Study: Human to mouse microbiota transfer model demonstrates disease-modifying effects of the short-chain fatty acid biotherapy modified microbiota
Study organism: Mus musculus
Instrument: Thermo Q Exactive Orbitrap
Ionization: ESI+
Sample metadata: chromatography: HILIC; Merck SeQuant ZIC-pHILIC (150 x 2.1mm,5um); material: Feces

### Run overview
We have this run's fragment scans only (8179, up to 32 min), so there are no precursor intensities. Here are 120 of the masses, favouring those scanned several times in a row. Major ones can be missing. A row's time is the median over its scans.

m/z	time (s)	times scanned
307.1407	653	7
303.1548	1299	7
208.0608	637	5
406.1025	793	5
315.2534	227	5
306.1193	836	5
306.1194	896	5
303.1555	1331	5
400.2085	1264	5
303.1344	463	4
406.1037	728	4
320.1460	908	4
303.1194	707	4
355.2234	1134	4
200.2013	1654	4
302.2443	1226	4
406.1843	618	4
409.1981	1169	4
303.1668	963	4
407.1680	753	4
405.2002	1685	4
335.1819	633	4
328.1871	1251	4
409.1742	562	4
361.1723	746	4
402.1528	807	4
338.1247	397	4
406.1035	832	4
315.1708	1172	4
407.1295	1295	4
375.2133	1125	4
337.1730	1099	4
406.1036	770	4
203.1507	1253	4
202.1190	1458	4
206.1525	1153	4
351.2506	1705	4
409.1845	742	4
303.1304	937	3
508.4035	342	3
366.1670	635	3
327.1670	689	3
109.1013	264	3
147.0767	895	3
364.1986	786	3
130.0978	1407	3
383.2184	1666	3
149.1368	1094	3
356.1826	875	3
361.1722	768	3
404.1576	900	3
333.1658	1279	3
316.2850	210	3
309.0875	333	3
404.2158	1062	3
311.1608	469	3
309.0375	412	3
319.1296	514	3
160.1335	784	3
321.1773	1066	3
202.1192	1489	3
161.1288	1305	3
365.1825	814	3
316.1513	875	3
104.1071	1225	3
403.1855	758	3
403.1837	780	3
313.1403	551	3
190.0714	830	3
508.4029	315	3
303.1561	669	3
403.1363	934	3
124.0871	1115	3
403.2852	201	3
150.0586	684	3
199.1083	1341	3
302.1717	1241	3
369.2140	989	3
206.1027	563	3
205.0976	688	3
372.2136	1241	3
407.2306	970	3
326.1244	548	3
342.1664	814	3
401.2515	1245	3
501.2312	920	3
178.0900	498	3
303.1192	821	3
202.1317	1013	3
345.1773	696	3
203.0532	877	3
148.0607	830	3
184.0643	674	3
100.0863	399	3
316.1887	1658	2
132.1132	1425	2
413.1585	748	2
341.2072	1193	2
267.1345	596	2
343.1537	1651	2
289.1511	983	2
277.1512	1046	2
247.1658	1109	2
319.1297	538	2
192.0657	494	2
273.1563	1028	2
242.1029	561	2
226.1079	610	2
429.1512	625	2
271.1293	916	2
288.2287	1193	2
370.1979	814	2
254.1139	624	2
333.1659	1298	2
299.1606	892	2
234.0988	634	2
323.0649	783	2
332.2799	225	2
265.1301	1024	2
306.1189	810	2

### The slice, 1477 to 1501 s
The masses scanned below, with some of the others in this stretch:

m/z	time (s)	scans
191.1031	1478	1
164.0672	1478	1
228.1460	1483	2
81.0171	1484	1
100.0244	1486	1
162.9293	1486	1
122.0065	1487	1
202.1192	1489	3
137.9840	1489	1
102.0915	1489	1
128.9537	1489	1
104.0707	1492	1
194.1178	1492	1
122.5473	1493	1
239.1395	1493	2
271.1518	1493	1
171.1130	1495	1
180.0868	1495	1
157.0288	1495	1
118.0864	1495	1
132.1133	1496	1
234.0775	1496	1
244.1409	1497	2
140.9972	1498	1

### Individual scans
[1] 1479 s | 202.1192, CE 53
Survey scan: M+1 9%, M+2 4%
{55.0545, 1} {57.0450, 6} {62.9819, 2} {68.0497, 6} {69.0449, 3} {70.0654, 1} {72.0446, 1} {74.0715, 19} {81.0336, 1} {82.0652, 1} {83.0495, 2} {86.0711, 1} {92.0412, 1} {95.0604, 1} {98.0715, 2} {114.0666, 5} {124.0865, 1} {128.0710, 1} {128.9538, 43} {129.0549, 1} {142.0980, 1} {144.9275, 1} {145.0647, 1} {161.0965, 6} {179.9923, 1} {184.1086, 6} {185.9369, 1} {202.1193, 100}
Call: Tentative composition C8H16N3O3+.

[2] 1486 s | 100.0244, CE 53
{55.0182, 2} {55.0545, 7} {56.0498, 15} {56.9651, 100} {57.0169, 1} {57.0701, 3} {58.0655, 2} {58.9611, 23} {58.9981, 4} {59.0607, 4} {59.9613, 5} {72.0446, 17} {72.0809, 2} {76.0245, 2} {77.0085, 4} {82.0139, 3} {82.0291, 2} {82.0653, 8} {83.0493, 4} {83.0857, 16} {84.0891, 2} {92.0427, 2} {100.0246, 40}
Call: Unassigned. The spectrum may be mixed.

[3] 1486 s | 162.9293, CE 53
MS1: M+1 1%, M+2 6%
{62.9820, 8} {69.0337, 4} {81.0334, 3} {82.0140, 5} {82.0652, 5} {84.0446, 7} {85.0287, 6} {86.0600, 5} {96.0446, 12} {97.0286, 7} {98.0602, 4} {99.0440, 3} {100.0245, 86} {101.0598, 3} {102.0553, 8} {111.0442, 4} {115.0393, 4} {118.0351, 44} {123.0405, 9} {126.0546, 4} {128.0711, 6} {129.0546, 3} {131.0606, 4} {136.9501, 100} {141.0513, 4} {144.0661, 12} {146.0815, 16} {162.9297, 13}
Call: Not annotated.

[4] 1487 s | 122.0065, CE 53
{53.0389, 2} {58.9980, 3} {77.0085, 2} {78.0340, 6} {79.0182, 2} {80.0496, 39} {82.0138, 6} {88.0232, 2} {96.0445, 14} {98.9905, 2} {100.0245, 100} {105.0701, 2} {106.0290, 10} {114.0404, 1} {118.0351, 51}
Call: Reads as magnesium adduct ion (MgC2H5NO2Na+). Confidence 0.84. The spectrum may be mixed.

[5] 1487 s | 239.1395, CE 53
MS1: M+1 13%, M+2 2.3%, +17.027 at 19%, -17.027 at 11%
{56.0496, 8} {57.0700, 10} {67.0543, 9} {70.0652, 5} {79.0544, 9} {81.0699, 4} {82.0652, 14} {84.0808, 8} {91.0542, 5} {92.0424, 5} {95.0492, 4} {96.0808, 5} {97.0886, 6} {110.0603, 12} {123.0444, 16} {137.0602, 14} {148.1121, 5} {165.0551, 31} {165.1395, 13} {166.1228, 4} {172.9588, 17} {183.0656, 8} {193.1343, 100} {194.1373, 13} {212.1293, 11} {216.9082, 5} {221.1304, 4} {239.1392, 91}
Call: The ion is C12H19N2O3+. Confidence 0.98.
Annotated peaks: 56.0496 C3H6N+ (loss of C9H13NO3); 57.0700 C4H9+ (loss of C8H10N2O3); 67.0543 C5H7+ (loss of C7H12N2O3); 70.0652 C4H8N+ (loss of C8H11NO3); 79.0544 C6H7+ (loss of C6H12N2O3); 81.0699 C6H9+ (loss of C6H10N2O3); 82.0652 C5H8N+ (loss of C7H11NO3); 84.0808 C5H10N+ (loss of C7H9NO3); 91.0542 C7H7+ (loss of C5H12N2O3); 95.0492 C6H7O+ (loss of C6H12N2O2); 96.0808 C6H10N+ (loss of C6H9NO3); 110.0603 C6H8NO+ (loss of C6H11NO2); 123.0444 C7H7O2+ (loss of C5H12N2O); 137.0602 C8H9O2+ (loss of C4H10N2O); 148.1121 C10H14N+ (loss of C2H5NO3); 165.0551 C9H9O3+ (loss of C3H10N2); 165.1395 C10H17N2+ (loss of C2H2O3); 193.1343 C11H17N2O+ (loss of CH2O2); 212.1293 C11H18NO3+ (loss of HCN); 239.1392 C12H19N2O3+ (precursor)

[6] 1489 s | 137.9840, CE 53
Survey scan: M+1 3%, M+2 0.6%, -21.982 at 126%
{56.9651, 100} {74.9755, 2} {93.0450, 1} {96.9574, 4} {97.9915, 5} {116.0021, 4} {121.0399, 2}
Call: Reads as inorganic or metal-containing ion. Confidence 0.80.

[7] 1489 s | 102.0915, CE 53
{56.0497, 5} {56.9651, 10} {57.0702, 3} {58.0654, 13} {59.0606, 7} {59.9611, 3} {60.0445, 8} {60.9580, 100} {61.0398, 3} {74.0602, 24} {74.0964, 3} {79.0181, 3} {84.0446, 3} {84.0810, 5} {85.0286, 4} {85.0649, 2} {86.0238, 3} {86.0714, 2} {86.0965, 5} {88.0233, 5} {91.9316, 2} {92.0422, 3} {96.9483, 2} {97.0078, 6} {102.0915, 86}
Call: The ion is C5H12NO+. The spectrum may be mixed.

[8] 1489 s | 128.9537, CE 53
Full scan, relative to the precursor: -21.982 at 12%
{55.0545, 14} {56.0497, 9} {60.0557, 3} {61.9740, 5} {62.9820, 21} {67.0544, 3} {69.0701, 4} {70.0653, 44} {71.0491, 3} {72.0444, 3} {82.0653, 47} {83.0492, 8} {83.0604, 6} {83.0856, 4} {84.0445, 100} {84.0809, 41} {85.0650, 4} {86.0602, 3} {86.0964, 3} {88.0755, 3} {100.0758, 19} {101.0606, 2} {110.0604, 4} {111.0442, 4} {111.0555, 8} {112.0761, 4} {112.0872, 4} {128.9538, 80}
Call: Unknown.

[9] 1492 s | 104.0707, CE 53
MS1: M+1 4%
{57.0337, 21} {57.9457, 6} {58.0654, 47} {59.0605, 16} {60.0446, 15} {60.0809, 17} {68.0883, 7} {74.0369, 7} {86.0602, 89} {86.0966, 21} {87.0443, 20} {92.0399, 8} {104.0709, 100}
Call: Ion C4H10NO2+, likely [M+H]+ of C4H9NO2; structure open. Confidence 0.93.
Annotated peaks: 57.0337 C3H5O+ (loss of CH5NO); 58.0654 C3H8N+ (loss of CH2O2); 60.0446 C2H6NO+ (loss of C2H4O); 60.0809 C3H10N+ (loss of CO2); 86.0602 C4H8NO+ (loss of H2O); 87.0443 C4H7O2+ (loss of NH3); 104.0709 C4H10NO2+ (precursor)

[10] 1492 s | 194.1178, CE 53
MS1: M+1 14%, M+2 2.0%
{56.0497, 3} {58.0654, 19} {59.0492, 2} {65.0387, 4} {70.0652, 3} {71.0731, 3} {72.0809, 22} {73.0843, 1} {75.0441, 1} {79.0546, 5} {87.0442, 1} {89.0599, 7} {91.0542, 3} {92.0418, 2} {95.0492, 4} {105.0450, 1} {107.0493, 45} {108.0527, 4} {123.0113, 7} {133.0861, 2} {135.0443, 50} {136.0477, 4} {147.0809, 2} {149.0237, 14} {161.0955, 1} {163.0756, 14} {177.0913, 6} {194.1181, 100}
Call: Ion C11H16NO2+, likely [M+H]+ of C11H15NO2; structure open. Confidence 0.85.
Chance of each structure for C11H15NO2 [M+H]+: 3,4-Methylenedioxy-N-methylamphetamine (MDMA), CNC(C)Cc1ccc2c(c1)OCO2, p=14%; other, p=86%
Annotated peaks: 56.0497 C3H6N+ (loss of C8H10O2); 58.0654 C3H8N+ (loss of C8H8O2); 65.0387 C5H5+ (loss of C6H11NO2); 70.0652 C4H8N+ (loss of C7H8O2); 72.0809 C4H10N+ (loss of C7H6O2); 79.0546 C6H7+ (loss of C5H9NO2); 91.0542 C7H7+ (loss of C4H9NO2); 95.0492 C6H7O+ (loss of C5H9NO); 107.0493 C7H7O+ (loss of C4H9NO); 135.0443 C8H7O2+ (loss of C3H9N); 163.0756 C10H11O2+ (loss of CH5N); 177.0913 C11H13O2+ (loss of NH3); 194.1181 C11H16NO2+ (precursor)

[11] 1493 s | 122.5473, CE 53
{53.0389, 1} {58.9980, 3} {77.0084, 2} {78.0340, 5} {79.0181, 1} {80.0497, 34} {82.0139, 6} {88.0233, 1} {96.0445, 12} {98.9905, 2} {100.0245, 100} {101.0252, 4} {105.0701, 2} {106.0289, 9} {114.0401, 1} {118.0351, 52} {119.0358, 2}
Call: No annotation. The spectrum may be mixed.

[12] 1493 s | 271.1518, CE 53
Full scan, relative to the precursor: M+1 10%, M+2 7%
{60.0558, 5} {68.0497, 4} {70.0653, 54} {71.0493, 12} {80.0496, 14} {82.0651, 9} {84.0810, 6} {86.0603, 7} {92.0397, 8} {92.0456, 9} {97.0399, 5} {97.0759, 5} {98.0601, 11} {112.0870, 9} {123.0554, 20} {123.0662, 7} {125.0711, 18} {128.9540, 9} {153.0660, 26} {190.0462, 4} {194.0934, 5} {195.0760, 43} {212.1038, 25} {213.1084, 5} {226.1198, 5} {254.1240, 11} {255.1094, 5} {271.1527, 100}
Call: Tentative composition C10H19N6O3+. Confidence 0.79. Likely class: Carboxylic acids and derivatives.
Annotated peaks: 68.0497 C4H6N+; 70.0653 C4H8N+; 71.0493 C4H7O+; 80.0496 C5H6N+ (loss of C5H13N5O3); 82.0651 C5H8N+ (loss of C5H11N5O3); 84.0810 C5H10N+ (loss of C5H9N5O3); 86.0603 C4H8NO+ (loss of C6H11N5O2); 97.0399 C4H5N2O+ (loss of C6H14N4O2); 97.0759 C5H9N2+ (loss of C5H10N4O3); 98.0601 C5H8NO+ (loss of C5H11N5O2); 112.0870 C5H10N3+ (loss of C5H9N3O3); 123.0554 C6H7N2O+ (loss of C4H12N4O2); 123.0662 C5H7N4+ (loss of C5H12N2O3); 125.0711 C6H9N2O+ (loss of C4H10N4O2); 153.0660 C7H9N2O2+ (loss of C3H10N4O); 194.0934 C9H12N3O2+ (loss of CH7N3O); 212.1038 C9H14N3O3+ (loss of CH5N3); 271.1527 C10H19N6O3+ (precursor)

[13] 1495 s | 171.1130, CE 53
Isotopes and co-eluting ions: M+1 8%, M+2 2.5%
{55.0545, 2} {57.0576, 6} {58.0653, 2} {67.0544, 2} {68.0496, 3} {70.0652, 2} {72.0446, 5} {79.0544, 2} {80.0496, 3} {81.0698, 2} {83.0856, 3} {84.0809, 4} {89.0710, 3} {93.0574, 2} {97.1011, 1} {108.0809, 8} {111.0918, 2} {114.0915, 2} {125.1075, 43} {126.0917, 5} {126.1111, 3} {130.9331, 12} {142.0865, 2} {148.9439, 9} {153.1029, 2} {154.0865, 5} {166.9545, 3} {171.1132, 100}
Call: The ion is C8H15N2O2+. Confidence 0.99. Likely class: Carboxylic acids and derivatives.
Annotated peaks: 55.0545 C4H7+ (loss of C4H8N2O2); 68.0496 C4H6N+ (loss of C4H9NO2); 70.0652 C4H8N+ (loss of C4H7NO2); 72.0446 C3H6NO+ (loss of C5H9NO); 79.0544 C6H7+ (loss of C2H8N2O2); 80.0496 C5H6N+ (loss of C3H9NO2); 81.0698 C6H9+ (loss of C2H6N2O2); 83.0856 C6H11+ (loss of C2H4N2O2); 84.0809 C5H10N+ (loss of C3H5NO2); 89.0710 C3H9N2O+ (loss of C5H6O); 108.0809 C7H10N+ (loss of CH5NO2); 114.0915 C6H12NO+ (loss of C2H3NO); 125.1075 C7H13N2+ (loss of CH2O2); 126.0917 C7H12NO+ (loss of CH3NO); 142.0865 C7H12NO2+ (loss of CH3N); 154.0865 C8H12NO2+ (loss of NH3); 171.1132 C8H15N2O2+ (precursor)

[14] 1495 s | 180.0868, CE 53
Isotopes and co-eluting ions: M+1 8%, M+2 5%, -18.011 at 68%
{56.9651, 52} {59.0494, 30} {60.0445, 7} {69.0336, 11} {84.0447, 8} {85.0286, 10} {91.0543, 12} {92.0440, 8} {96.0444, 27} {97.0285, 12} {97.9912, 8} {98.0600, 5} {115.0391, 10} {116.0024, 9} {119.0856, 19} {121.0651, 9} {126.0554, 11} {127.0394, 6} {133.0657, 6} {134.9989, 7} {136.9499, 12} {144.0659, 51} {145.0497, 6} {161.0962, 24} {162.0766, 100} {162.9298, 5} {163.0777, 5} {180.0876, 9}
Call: Ion C6H14NO5+, likely [M+H]+ of C6H13NO5; structure open. Confidence 0.98.
Annotated peaks: 59.0494 C3H7O+ (loss of C3H7NO4); 60.0445 C2H6NO+ (loss of C4H8O4); 69.0336 C4H5O+; 84.0447 C4H6NO+; 85.0286 C4H5O2+; 96.0444 C5H6NO+; 97.0285 C5H5O2+; 98.0600 C5H8NO+; 115.0391 C5H7O3+; 126.0554 C6H8NO2+ (loss of 3 H2O); 127.0394 C6H7O3+ (loss of 2 H2O + NH3); 144.0659 C6H10NO3+ (loss of 2 H2O); 145.0497 C6H9O4+ (loss of H2O + NH3); 162.0766 C6H12NO4+ (loss of H2O); 180.0876 C6H14NO5+ (precursor)

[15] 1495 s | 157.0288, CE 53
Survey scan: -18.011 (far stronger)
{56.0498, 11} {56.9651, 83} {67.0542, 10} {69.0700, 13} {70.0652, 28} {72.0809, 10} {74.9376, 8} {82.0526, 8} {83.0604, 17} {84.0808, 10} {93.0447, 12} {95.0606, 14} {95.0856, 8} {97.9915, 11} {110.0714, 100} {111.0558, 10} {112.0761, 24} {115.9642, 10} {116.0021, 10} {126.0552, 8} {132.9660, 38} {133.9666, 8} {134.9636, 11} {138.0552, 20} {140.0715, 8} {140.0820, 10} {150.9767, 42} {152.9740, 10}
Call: Low-mass fragments fit 95.0606 C5H7N2+, 93.0447 C5H5N2+, 83.0604 C4H7N2+.

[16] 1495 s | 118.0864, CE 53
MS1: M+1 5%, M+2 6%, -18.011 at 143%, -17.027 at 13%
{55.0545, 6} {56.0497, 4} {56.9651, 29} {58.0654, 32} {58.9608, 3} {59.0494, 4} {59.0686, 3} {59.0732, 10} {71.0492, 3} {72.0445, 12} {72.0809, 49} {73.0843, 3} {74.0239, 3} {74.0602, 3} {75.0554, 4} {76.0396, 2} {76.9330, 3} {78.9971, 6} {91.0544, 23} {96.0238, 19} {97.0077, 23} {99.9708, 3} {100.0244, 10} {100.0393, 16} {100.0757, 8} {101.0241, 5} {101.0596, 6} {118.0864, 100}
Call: The ion is C5H12NO2+.

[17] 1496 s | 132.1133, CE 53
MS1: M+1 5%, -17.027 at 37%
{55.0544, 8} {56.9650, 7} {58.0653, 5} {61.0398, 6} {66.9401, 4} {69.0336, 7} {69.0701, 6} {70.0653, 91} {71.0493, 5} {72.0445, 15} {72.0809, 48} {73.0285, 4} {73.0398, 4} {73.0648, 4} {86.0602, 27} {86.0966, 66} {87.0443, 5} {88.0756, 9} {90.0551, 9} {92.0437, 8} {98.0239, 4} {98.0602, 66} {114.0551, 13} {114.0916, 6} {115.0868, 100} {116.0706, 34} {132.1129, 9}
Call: The ion is C5H14N3O+. Confidence 0.99.
Chance of each structure for C5H13N3O [M+H]+: N-carbamoylputrescine, NCCCCNC(N)=O, p=15%; other, p=85%
Annotated peaks: 55.0544 C4H7+ (loss of CH7N3O); 58.0653 C3H8N+ (loss of C2H6N2O); 69.0336 C4H5O+; 70.0653 C4H8N+ (loss of CH6N2O); 71.0493 C4H7O+ (loss of CH7N3); 72.0445 C3H6NO+ (loss of C2H8N2); 72.0809 C4H10N+ (loss of CH4N2O); 73.0648 C4H9O+ (loss of CH5N3); 86.0602 C4H8NO+ (loss of CH6N2); 88.0756 C4H10NO+ (loss of CH4N2); 115.0868 C5H11N2O+ (loss of NH3); 132.1129 C5H14N3O+ (precursor)

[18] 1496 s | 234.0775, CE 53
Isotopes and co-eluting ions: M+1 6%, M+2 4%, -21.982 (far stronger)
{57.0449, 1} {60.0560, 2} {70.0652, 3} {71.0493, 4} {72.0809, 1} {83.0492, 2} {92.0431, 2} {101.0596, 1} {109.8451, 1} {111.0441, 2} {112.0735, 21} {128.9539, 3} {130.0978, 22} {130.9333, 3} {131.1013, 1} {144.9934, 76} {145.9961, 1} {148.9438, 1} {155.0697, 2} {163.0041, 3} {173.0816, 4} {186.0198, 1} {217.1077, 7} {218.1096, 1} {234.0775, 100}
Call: Tentatively C[N+](C)(CCO)CCCS(=O)(=O)[O-] (C7H17NO4S, [M+Na]+). Confidence 0.56. Likely class: Organic sulfonic acids and derivatives.
Chance of each structure for C7H17NO4S [M+Na]+: C[N+](C)(CCO)CCCS(=O)(=O)[O-], p=56%; other, p=44%
Annotated peaks: 71.0493 C4H7O+; 112.0735 C4H11NNaO+ (loss of C3H6O3S); 144.9934 C3H6NaO3S+ (loss of C4H11NO); 234.0775 C7H17NNaO4S+ (precursor)

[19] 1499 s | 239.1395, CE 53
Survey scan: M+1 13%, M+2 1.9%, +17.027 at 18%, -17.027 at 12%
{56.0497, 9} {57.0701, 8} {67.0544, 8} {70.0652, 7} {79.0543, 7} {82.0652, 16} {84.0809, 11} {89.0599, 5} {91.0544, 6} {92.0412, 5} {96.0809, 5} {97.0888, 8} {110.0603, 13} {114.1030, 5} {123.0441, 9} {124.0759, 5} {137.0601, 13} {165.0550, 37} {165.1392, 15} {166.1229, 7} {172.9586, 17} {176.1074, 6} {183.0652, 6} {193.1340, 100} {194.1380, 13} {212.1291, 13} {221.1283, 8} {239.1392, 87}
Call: The ion is C12H19N2O3+. Confidence 0.98.
Annotated peaks: 56.0497 C3H6N+ (loss of C9H13NO3); 57.0701 C4H9+ (loss of C8H10N2O3); 67.0544 C5H7+ (loss of C7H12N2O3); 70.0652 C4H8N+ (loss of C8H11NO3); 79.0543 C6H7+ (loss of C6H12N2O3); 82.0652 C5H8N+ (loss of C7H11NO3); 84.0809 C5H10N+ (loss of C7H9NO3); 91.0544 C7H7+ (loss of C5H12N2O3); 96.0809 C6H10N+ (loss of C6H9NO3); 110.0603 C6H8NO+ (loss of C6H11NO2); 123.0441 C7H7O2+ (loss of C5H12N2O); 124.0759 C7H10NO+ (loss of C5H9NO2); 137.0601 C8H9O2+ (loss of C4H10N2O); 165.0550 C9H9O3+ (loss of C3H10N2); 165.1392 C10H17N2+ (loss of C2H2O3); 166.1229 C10H16NO+ (loss of C2H3NO2); 176.1074 C11H14NO+ (loss of CH5NO2); 193.1340 C11H17N2O+ (loss of CH2O2); 212.1291 C11H18NO3+ (loss of HCN); 221.1283 C12H17N2O2+ (loss of H2O); 239.1392 C12H19N2O3+ (precursor)

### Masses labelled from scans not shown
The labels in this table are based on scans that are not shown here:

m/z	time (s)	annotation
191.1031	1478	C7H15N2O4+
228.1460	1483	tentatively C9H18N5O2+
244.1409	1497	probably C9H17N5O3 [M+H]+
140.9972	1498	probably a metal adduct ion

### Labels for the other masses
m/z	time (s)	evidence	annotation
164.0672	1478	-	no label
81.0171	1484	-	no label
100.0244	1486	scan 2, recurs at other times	no label (perhaps background, or a peak's tail)
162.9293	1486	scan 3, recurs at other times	no label (perhaps background, or a peak's tail)
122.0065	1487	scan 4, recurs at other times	probably a magnesium adduct ion (perhaps background, or a peak's tail)
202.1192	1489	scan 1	tentatively C8H16N3O3+
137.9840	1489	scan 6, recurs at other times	probably an inorganic or metal-containing ion (perhaps background, or a peak's tail)
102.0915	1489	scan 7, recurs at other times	probably C5H12NO+ (the spectrum may be mixed) (perhaps background, or a peak's tail)
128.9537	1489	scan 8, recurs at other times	no label (perhaps background, or a peak's tail)
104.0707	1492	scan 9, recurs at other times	probably C4H9NO2 [M+H]+ (perhaps background, or a peak's tail)
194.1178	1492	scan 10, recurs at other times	probably C11H15NO2 [M+H]+ (perhaps background, or a peak's tail)
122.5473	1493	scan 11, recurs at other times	no label (perhaps background, or a peak's tail)
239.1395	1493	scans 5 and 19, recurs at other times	C12H19N2O3+ (perhaps background, or a peak's tail)
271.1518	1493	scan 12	tentatively C10H19N6O3+
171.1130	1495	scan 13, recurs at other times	C8H15N2O2+ (perhaps background, or a peak's tail)
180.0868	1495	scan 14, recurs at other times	probably C6H13NO5 [M+H]+ (perhaps background, or a peak's tail)
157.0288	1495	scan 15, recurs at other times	no label (perhaps background, or a peak's tail)
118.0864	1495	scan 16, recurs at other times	probably C5H12NO2+ (perhaps background, or a peak's tail)
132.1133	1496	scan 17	C5H14N3O+
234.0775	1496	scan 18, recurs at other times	tentatively C[N+](C)(CCO)CCCS(=O)(=O)[O-], C7H17NO4S [M+Na]+, usually a lab contaminant (perhaps background, or a peak's tail)